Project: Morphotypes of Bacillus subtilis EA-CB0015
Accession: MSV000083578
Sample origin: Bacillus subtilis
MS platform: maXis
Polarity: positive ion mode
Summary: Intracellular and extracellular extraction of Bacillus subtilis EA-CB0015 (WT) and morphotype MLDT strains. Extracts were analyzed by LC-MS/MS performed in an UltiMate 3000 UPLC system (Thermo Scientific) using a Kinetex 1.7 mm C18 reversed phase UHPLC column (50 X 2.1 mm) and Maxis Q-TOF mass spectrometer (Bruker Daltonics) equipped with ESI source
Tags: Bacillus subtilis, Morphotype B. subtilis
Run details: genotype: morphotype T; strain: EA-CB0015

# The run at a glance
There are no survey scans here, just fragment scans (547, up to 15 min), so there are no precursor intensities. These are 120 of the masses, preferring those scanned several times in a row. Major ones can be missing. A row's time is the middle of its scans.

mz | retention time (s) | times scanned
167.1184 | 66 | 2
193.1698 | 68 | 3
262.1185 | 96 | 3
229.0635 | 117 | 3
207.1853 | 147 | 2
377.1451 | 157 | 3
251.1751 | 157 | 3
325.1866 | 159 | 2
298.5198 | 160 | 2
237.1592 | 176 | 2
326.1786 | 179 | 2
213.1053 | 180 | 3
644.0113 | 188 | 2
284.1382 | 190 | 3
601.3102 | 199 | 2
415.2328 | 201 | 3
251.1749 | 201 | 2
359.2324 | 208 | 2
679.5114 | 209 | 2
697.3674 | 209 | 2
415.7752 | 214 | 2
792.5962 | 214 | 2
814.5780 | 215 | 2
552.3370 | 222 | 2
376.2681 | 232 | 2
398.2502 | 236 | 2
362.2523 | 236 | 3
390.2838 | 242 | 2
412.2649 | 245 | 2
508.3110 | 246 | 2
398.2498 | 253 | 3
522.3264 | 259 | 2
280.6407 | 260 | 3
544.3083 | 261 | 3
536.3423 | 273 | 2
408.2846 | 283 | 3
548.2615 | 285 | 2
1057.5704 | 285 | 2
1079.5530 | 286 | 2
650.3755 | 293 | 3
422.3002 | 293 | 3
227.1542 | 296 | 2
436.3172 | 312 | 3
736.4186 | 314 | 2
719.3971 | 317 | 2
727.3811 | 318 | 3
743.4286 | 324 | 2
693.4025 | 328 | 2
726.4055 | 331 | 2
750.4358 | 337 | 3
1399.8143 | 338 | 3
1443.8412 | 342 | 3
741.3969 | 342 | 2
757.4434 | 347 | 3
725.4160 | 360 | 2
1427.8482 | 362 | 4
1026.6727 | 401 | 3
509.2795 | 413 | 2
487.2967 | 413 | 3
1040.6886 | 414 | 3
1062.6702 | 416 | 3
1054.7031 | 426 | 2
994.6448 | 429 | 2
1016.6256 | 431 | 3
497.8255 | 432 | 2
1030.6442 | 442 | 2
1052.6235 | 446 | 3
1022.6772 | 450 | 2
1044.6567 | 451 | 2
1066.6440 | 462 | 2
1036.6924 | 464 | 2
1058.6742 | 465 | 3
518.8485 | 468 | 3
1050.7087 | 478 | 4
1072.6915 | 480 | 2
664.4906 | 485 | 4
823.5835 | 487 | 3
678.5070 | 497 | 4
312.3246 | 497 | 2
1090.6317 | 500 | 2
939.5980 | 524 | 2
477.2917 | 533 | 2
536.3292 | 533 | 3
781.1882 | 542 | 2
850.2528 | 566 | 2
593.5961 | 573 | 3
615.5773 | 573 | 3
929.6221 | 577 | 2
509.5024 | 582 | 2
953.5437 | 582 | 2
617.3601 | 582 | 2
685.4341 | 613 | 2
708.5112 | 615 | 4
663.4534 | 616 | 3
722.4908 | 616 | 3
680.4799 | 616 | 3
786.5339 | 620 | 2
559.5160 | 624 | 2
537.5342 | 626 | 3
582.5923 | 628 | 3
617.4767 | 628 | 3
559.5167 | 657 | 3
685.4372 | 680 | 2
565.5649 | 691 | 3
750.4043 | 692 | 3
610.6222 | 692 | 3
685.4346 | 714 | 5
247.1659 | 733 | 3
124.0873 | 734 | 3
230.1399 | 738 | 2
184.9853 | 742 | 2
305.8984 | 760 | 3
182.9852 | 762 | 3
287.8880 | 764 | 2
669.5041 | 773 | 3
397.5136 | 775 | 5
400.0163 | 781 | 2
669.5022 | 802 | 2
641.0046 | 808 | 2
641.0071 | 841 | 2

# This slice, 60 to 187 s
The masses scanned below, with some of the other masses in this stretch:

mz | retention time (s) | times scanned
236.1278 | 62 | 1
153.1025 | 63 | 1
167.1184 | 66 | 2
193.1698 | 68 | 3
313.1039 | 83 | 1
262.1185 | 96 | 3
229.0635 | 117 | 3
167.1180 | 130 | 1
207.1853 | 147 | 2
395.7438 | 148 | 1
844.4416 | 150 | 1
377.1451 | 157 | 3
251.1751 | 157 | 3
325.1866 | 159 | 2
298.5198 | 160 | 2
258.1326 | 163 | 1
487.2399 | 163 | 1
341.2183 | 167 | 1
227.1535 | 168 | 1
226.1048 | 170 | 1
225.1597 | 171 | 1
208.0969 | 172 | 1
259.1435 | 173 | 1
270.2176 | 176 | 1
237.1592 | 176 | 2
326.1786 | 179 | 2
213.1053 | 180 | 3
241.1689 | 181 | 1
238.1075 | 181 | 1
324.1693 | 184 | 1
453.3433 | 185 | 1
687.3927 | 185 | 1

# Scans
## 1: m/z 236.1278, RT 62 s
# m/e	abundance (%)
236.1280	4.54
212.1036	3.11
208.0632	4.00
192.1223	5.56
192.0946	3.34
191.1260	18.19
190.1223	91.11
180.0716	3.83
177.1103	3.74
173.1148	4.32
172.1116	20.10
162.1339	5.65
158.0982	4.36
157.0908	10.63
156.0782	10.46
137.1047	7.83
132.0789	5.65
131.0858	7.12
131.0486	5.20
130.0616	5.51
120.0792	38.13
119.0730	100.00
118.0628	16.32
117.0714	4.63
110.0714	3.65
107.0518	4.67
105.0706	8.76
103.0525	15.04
Ion C13H18NO3+, likely [M+H]+ of C13H17NO3; structure open. Likely class: Carboxylic acids and derivatives. A better scan would help confirm this.
Peak formulas, by exact mass: 236.1280 precursor | 190.1223 C12H16NO+ loss of CH2O2 | 172.1116 C12H14N+ loss of CH2O2 + H2O | 158.0982 C11H12N+ loss of C2H6O3 | 131.0858 C10H11+ | 131.0486 C9H7O+ | 117.0714 C9H9+ | 105.0706 C8H9+
Possible structures for C13H17NO3 [M+H]+ (probability): CC(=O)C(C)NC(Cc1ccccc1)C(=O)O (in silico) 0.15 | none of these 0.85

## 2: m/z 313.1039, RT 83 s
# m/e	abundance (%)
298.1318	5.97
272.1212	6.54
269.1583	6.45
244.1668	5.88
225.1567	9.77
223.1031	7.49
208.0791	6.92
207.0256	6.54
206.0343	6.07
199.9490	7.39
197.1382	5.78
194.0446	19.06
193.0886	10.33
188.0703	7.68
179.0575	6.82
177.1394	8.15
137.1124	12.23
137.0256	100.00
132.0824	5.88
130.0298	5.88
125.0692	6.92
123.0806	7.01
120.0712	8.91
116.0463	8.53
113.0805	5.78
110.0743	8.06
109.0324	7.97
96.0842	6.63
Ion formula probably C13H17N2O7+. A better scan would help confirm this.
Peak formulas, by exact mass: 207.0256 C5H7N2O7+ | 194.0446 C9H8NO4+ | 188.0703 C11H10NO2+ | 132.0824 C9H10N+ | 123.0806 C8H11O+
Possible structures for C13H16N2O7 [M+H]+ (probability): CC(O)C(NC(=O)CNC(=O)c1cccc(O)c1O)C(=O)O 0.22 | none of these 0.78

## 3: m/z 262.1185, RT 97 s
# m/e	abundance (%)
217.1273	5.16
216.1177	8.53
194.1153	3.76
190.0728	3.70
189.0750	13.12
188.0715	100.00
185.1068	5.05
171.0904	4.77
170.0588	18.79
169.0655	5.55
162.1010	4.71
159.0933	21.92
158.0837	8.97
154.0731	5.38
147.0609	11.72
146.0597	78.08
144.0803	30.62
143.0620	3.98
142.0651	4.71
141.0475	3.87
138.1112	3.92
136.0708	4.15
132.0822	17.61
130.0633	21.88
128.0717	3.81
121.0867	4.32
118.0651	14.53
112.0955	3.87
[M+H]+ of C13H15N3O3; a weak lead is Glycyl-tryptophan, NCC(=O)NC(Cc1c[nH]c2ccccc12)C(=O)O or something close to it. Likely class: Carboxylic acids and derivatives.
Peak formulas, by exact mass: 188.0715 C11H10NO2+ loss of C2H6N2O | 185.1068 C12H13N2+ loss of CH3NO3 | 169.0655 C12H9O+ loss of CH7N3O2 | 159.0933 C10H11N2+ | 146.0597 C9H8NO+ | 144.0803 C10H10N+ | 142.0651 C10H8N+ | 136.0708 C3H10N3O3+ | 132.0822 C9H10N+ | 118.0651 C8H8N+

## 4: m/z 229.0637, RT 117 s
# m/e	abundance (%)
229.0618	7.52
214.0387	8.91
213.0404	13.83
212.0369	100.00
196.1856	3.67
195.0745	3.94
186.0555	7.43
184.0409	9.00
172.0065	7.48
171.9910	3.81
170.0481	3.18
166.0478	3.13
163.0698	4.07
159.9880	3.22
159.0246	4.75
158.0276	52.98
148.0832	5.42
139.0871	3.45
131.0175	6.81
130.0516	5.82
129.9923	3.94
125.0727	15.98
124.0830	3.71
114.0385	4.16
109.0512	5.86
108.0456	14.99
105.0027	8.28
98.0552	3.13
Ion C9H13N2O3S+, likely [M+H]+ of C9H12N2O3S; structure open.
Peak formulas, by exact mass: 212.0369 C9H10NO3S+ loss of NH3 | 172.0065 C6H6NO3S+ loss of C3H7N | 158.0276 C6H8NO2S+ loss of C3H5NO | 131.0175 C5H7O2S+ loss of C4H6N2O | 130.0516 C5H8NO3+ loss of C4H5NS | 125.0727 C6H9N2O+ | 114.0385 C5H8NS+ | 108.0456 C6H6NO+

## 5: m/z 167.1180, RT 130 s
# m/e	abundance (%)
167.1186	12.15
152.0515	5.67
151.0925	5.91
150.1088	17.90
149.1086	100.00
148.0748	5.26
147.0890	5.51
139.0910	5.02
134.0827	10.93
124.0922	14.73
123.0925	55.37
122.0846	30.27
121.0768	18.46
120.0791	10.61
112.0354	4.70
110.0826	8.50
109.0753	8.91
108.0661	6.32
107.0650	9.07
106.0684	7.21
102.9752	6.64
Ion C9H15N2O+, likely [M+H]+ of C9H14N2O; structure open. A better scan would help confirm this.
Peak formulas, by exact mass: 167.1186 precursor | 149.1086 C9H13N2+ loss of H2O | 123.0925 C7H11N2+ loss of C2H4O | 121.0768 C7H9N2+ loss of C2H6O | 109.0753 C6H9N2+ loss of C3H6O

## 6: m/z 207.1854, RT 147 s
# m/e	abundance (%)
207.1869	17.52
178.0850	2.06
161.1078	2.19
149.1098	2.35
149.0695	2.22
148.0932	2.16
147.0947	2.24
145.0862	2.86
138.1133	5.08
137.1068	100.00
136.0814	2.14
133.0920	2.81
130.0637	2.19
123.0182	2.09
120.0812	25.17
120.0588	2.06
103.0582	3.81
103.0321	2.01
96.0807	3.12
Ion C13H23N2+, likely [M+H]+ of C13H22N2; structure open. A better scan would help confirm this.
Peak formulas, by exact mass: 207.1869 precursor | 137.1068 C8H13N2+ loss of C5H10 | 120.0812 C8H10N+ loss of C5H13N

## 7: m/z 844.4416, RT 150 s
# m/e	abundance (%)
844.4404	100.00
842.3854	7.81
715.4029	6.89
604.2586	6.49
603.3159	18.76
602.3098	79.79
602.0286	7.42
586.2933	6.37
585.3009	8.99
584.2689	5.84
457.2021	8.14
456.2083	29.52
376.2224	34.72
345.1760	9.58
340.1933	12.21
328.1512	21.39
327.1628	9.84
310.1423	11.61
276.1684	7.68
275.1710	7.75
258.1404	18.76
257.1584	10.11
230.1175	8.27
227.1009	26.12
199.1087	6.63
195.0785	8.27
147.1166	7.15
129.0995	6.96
Ion formula probably C36H62N9O14+.
Peak formulas, by exact mass: 844.4404 precursor | 258.1404 C6H20N5O6+ | 257.1584 C6H21N6O5+ | 199.1087 C9H15N2O3+ | 195.0785 C9H11N2O3+ | 147.1166 C11H15+

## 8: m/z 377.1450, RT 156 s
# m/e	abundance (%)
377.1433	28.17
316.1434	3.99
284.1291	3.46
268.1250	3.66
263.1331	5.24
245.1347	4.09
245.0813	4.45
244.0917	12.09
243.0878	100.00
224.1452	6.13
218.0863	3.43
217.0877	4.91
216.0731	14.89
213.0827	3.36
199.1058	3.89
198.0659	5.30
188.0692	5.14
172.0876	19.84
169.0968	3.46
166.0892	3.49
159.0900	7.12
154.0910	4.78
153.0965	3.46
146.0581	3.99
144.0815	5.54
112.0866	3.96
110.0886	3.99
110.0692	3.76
Tentatively Riboflavin, Cc1cc2nc3c(=O)[nH]c(=O)nc-3n(CC(O)C(O)C(O)CO)c2cc1C (C17H20N4O6, [M+H]+). Likely class: Pteridines and derivatives.
Peak formulas, by exact mass: 377.1433 precursor | 224.1452 C16H18N+ | 217.0877 C13H13O3+ | 198.0659 C11H8N3O+ | 172.0876 C10H10N3+ | 144.0815 C10H10N+
Possible structures for C17H20N4O6 [M+H]+ (probability): Riboflavin, Cc1cc2nc3c(=O)[nH]c(=O)nc-3n(CC(O)C(O)C(O)CO)c2cc1C 0.61 | Cc1cc2nc(-c3nnco3)c(=O)n(CC(O)C(O)C(O)CO)c2cc1C 0.11 | Cc1cc2nc3[nH]c(=O)n(CC(O)C(O)C(O)CO)c(=O)c3nc2cc1C 0.07 | Cc1cccc2c1nc1c(=O)n(C)c(=O)nc-1n2CC(O)C(O)C(O)CO 0.05 | none of these 0.16

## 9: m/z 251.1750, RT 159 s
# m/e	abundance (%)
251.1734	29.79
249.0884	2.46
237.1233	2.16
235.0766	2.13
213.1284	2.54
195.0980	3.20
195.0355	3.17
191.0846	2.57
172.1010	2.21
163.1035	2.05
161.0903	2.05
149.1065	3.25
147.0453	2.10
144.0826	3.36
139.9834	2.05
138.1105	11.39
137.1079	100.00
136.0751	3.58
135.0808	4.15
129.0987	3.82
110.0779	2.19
Ion C14H23N2O2+, likely [M+H]+ of C14H22N2O2; structure open. A better scan would help confirm this.
Peak formulas, by exact mass: 251.1734 precursor | 137.1079 C8H13N2+ | 135.0808 C9H11O+

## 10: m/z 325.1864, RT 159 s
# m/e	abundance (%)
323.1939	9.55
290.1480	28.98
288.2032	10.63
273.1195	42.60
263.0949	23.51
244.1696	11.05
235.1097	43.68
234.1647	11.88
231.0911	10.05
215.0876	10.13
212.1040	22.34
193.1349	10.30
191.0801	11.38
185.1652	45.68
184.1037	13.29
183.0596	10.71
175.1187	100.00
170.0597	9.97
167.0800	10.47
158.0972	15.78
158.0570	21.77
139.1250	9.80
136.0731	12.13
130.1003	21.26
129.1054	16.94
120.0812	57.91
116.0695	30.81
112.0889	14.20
Small ions: 158.0972 C11H12N+, 120.0812 C8H10N+, 116.0695 C5H10NO2+.

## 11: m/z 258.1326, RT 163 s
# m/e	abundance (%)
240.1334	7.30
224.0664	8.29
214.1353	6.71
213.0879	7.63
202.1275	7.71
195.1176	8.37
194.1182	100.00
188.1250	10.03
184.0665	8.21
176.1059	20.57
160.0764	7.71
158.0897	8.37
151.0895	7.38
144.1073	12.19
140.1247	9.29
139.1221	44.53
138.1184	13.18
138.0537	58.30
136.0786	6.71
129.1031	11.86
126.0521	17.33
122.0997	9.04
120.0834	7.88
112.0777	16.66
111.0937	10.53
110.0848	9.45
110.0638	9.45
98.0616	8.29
Neutral losses: CH2O2 + H2O to 194.1182.

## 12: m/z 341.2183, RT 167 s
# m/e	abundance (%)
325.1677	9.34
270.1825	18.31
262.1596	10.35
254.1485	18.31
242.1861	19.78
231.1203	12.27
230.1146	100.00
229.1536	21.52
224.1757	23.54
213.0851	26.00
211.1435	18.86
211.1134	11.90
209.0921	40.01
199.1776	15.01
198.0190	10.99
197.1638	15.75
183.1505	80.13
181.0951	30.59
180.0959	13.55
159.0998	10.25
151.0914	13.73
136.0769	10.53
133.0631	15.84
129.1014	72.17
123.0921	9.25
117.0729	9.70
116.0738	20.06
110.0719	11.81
Small ions: 123.0921 C7H11N2+. Tentative formulas, best first: C16H29N4O4+ 0.14.

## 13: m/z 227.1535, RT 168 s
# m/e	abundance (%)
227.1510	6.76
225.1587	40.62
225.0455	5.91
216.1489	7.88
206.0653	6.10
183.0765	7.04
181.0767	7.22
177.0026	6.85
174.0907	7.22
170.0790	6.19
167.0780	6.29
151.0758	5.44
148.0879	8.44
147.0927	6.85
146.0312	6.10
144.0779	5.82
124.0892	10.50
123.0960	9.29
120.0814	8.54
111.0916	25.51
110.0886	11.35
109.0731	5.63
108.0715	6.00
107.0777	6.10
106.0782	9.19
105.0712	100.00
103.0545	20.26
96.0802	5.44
Ion formula probably C15H19N2+.
Peak formulas, by exact mass: 147.0927 C9H11N2+ loss of C6H8 | 120.0814 C8H10N+ | 111.0916 C6H11N2+ | 105.0712 C8H9+ | 103.0545 C8H7+ | 96.0802 C6H10N+

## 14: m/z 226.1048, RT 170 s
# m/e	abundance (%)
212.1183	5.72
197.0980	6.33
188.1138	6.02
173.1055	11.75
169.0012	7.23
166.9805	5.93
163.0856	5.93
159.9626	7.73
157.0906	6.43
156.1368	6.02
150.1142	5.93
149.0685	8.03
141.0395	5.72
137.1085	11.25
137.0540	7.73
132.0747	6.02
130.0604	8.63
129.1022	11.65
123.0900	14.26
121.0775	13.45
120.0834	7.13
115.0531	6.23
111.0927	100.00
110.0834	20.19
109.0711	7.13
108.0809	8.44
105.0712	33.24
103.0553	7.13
Ion formula probably C11H16NO4+. Another ion of the same compound would help confirm this. Much of the strong signal is not assigned to this ion.

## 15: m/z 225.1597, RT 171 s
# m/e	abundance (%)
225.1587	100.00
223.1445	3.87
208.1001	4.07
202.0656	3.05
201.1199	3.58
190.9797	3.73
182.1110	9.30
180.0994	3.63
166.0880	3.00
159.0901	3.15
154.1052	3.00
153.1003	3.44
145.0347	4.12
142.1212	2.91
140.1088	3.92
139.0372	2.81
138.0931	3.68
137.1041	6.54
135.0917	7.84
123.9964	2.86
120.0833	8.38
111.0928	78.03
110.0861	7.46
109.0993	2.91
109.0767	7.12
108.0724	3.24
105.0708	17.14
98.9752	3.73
Ion formula probably C12H21N2O2+.
Peak formulas, by exact mass: 225.1587 precursor | 140.1088 C8H14NO+ loss of C4H7NO | 138.0931 C8H12NO+ loss of C4H9NO | 135.0917 C8H11N2+ loss of C4H10O2 | 111.0928 C6H11N2+ | 109.0767 C6H9N2+ | 105.0708 C8H9+

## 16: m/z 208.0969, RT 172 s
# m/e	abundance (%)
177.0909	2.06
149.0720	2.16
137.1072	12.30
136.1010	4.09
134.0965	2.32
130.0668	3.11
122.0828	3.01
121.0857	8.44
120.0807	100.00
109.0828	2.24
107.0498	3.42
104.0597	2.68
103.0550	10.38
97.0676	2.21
Likely N-acetylphenylalanine, CC(=O)NC(Cc1ccccc1)C(=O)O (C11H13NO3, [M+H]+). Likely class: Carboxylic acids and derivatives.
Peak formulas, by exact mass: 120.0807 C8H10N+ phenylalanine immonium | 103.0550 C8H7+
Possible structures for C11H13NO3 [M+H]+ (probability): N-acetylphenylalanine, CC(=O)NC(Cc1ccccc1)C(=O)O 0.79 | none of these 0.21

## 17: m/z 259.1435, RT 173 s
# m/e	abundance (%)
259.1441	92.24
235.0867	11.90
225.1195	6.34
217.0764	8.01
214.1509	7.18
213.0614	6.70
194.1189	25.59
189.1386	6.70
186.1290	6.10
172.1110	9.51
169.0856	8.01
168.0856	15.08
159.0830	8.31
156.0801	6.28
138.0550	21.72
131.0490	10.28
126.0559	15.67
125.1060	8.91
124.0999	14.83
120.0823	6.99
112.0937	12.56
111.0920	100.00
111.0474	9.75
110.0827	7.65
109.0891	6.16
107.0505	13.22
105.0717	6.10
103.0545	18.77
Ion C13H20N2NaO2+, likely [M+Na]+ of C13H20N2O2; structure open. Another ion of the same compound would help confirm this.
Peak formulas, by exact mass: 259.1441 precursor | 194.1189 C11H16NO2+ loss of C2H4NNa | 189.1386 C12H17N2+ loss of CH3NaO2 | 186.1290 C13H16N+ | 172.1110 C10H15NNa+ loss of C3H5NO2 | 138.0550 C7H8NO2+ | 131.0490 C9H7O+ | 126.0559 C6H8NO2+ | 125.1060 C5H14N2Na+ | 120.0823 C8H10N+ | 111.0920 C6H11N2+ | 107.0505 C7H7O+ | 103.0545 C8H7+

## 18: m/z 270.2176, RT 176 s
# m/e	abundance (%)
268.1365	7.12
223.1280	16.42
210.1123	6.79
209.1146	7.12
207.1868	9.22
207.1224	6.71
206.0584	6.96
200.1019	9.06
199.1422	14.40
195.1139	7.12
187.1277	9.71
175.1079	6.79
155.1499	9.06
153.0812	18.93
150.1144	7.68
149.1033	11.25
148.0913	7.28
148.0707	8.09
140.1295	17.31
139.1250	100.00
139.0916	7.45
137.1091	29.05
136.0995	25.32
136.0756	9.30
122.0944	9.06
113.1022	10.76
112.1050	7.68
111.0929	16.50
Small ions: 137.1091 C8H13N2+, 111.0929 C6H11N2+.

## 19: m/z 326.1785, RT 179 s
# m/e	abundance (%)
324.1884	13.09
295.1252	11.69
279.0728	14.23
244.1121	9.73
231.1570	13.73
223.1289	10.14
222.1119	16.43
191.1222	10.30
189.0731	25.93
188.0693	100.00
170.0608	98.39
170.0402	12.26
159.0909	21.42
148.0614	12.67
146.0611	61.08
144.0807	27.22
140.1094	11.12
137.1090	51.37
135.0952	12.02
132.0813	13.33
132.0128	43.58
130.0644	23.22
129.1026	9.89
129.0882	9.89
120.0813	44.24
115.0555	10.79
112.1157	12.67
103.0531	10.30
Small ions: 137.1090 C8H13N2+, 132.0813 C9H10N+, 120.0813 C8H10N+, 115.0555 C9H7+.

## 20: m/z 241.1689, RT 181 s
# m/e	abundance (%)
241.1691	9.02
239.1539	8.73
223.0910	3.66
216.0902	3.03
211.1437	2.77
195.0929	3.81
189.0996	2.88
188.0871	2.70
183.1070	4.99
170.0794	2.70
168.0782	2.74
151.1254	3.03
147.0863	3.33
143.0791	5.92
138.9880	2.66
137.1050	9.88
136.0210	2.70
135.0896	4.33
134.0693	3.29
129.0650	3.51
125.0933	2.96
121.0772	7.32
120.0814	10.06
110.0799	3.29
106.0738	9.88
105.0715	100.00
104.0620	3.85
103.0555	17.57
Ion C16H21N2+, likely [M+H]+ of C16H20N2; structure open.
Peak formulas, by exact mass: 241.1691 precursor | 121.0772 C7H9N2+ | 120.0814 C8H10N+ | 105.0715 C8H9+ | 103.0555 C8H7+
Possible structures for C16H20N2 [M+H]+ (probability): 1,2-bis(2-phenylethyl)hydrazine, c1ccc(CCNNCCc2ccccc2)cc1 0.10 | none of these 0.90

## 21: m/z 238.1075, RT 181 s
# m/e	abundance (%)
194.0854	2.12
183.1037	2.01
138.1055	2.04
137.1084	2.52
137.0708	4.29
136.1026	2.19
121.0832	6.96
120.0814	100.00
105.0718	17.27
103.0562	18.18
Ion C12H16NO4+, likely [M+H]+ of C12H15NO4; structure open. A better scan would help confirm this.
Peak formulas, by exact mass: 120.0814 C8H10N+

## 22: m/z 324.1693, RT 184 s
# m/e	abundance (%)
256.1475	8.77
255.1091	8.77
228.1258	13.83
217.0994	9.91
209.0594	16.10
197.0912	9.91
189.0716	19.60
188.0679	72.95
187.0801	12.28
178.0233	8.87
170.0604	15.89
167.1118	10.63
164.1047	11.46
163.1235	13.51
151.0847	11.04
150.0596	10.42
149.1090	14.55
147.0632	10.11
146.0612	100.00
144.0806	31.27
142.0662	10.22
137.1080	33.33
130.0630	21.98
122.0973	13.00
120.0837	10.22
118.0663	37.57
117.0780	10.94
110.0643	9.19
Small ions: 142.0662 C10H8N+, 137.1080 C8H13N2+, 122.0973 C8H12N+, 118.0663 C8H8N+.

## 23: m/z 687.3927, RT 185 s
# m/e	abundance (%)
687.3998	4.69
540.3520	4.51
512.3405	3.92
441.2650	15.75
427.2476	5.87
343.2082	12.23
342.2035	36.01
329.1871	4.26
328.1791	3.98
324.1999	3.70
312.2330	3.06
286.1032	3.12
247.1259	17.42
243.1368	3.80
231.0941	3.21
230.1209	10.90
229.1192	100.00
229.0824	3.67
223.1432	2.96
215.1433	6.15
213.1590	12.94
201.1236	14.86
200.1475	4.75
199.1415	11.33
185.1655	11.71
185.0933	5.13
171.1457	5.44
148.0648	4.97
Ion C31H55N6O11+, likely [M+H]+ of C31H54N6O11; structure open.
Peak formulas, by exact mass: 687.3998 precursor | 441.2650 C16H37N6O8+ | 427.2476 C21H35N2O7+ | 342.2035 C16H28N3O5+ | 329.1871 C19H25N2O3+ | 247.1259 C17H15N2+ | 215.1433 C15H19O+ | 201.1236 C9H17N2O3+ | 185.1655 C10H21N2O+ | 185.0933 C8H13N2O3+

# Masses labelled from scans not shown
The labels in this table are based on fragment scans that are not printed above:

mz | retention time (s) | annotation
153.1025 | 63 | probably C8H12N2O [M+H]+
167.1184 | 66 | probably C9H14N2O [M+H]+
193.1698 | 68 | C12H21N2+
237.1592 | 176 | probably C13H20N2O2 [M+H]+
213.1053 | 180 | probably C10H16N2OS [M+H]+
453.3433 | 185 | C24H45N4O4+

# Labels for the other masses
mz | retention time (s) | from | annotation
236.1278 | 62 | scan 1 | probably C13H17NO3 [M+H]+
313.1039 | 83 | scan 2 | tentatively C13H17N2O7+
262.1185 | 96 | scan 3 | tentatively Glycyl-tryptophan or an isomer, C13H15N3O3 [M+H]+
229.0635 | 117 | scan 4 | probably C9H12N2O3S [M+H]+
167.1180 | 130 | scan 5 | probably C9H14N2O [M+H]+
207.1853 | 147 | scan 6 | probably C13H22N2 [M+H]+
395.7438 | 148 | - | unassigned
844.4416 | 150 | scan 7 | tentatively C36H62N9O14+
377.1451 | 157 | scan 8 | tentatively Riboflavin, C17H20N4O6 [M+H]+
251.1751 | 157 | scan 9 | probably C14H22N2O2 [M+H]+
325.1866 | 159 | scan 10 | unassigned
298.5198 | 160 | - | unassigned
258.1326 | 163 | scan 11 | unassigned
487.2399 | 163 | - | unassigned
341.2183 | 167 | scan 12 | unassigned
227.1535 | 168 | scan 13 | tentatively C15H19N2+
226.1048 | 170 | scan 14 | tentatively C11H16NO4+ (the spectrum may be mixed)
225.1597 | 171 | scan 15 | tentatively C12H21N2O2+
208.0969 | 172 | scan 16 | likely N-acetylphenylalanine, C11H13NO3 [M+H]+
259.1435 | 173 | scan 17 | probably C13H20N2O2 [M+Na]+
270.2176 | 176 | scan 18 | unassigned
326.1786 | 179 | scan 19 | unassigned
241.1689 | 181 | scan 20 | probably C16H20N2 [M+H]+
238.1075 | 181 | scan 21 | probably C12H15NO4 [M+H]+
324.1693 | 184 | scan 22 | unassigned
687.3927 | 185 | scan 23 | probably C31H54N6O11 [M+H]+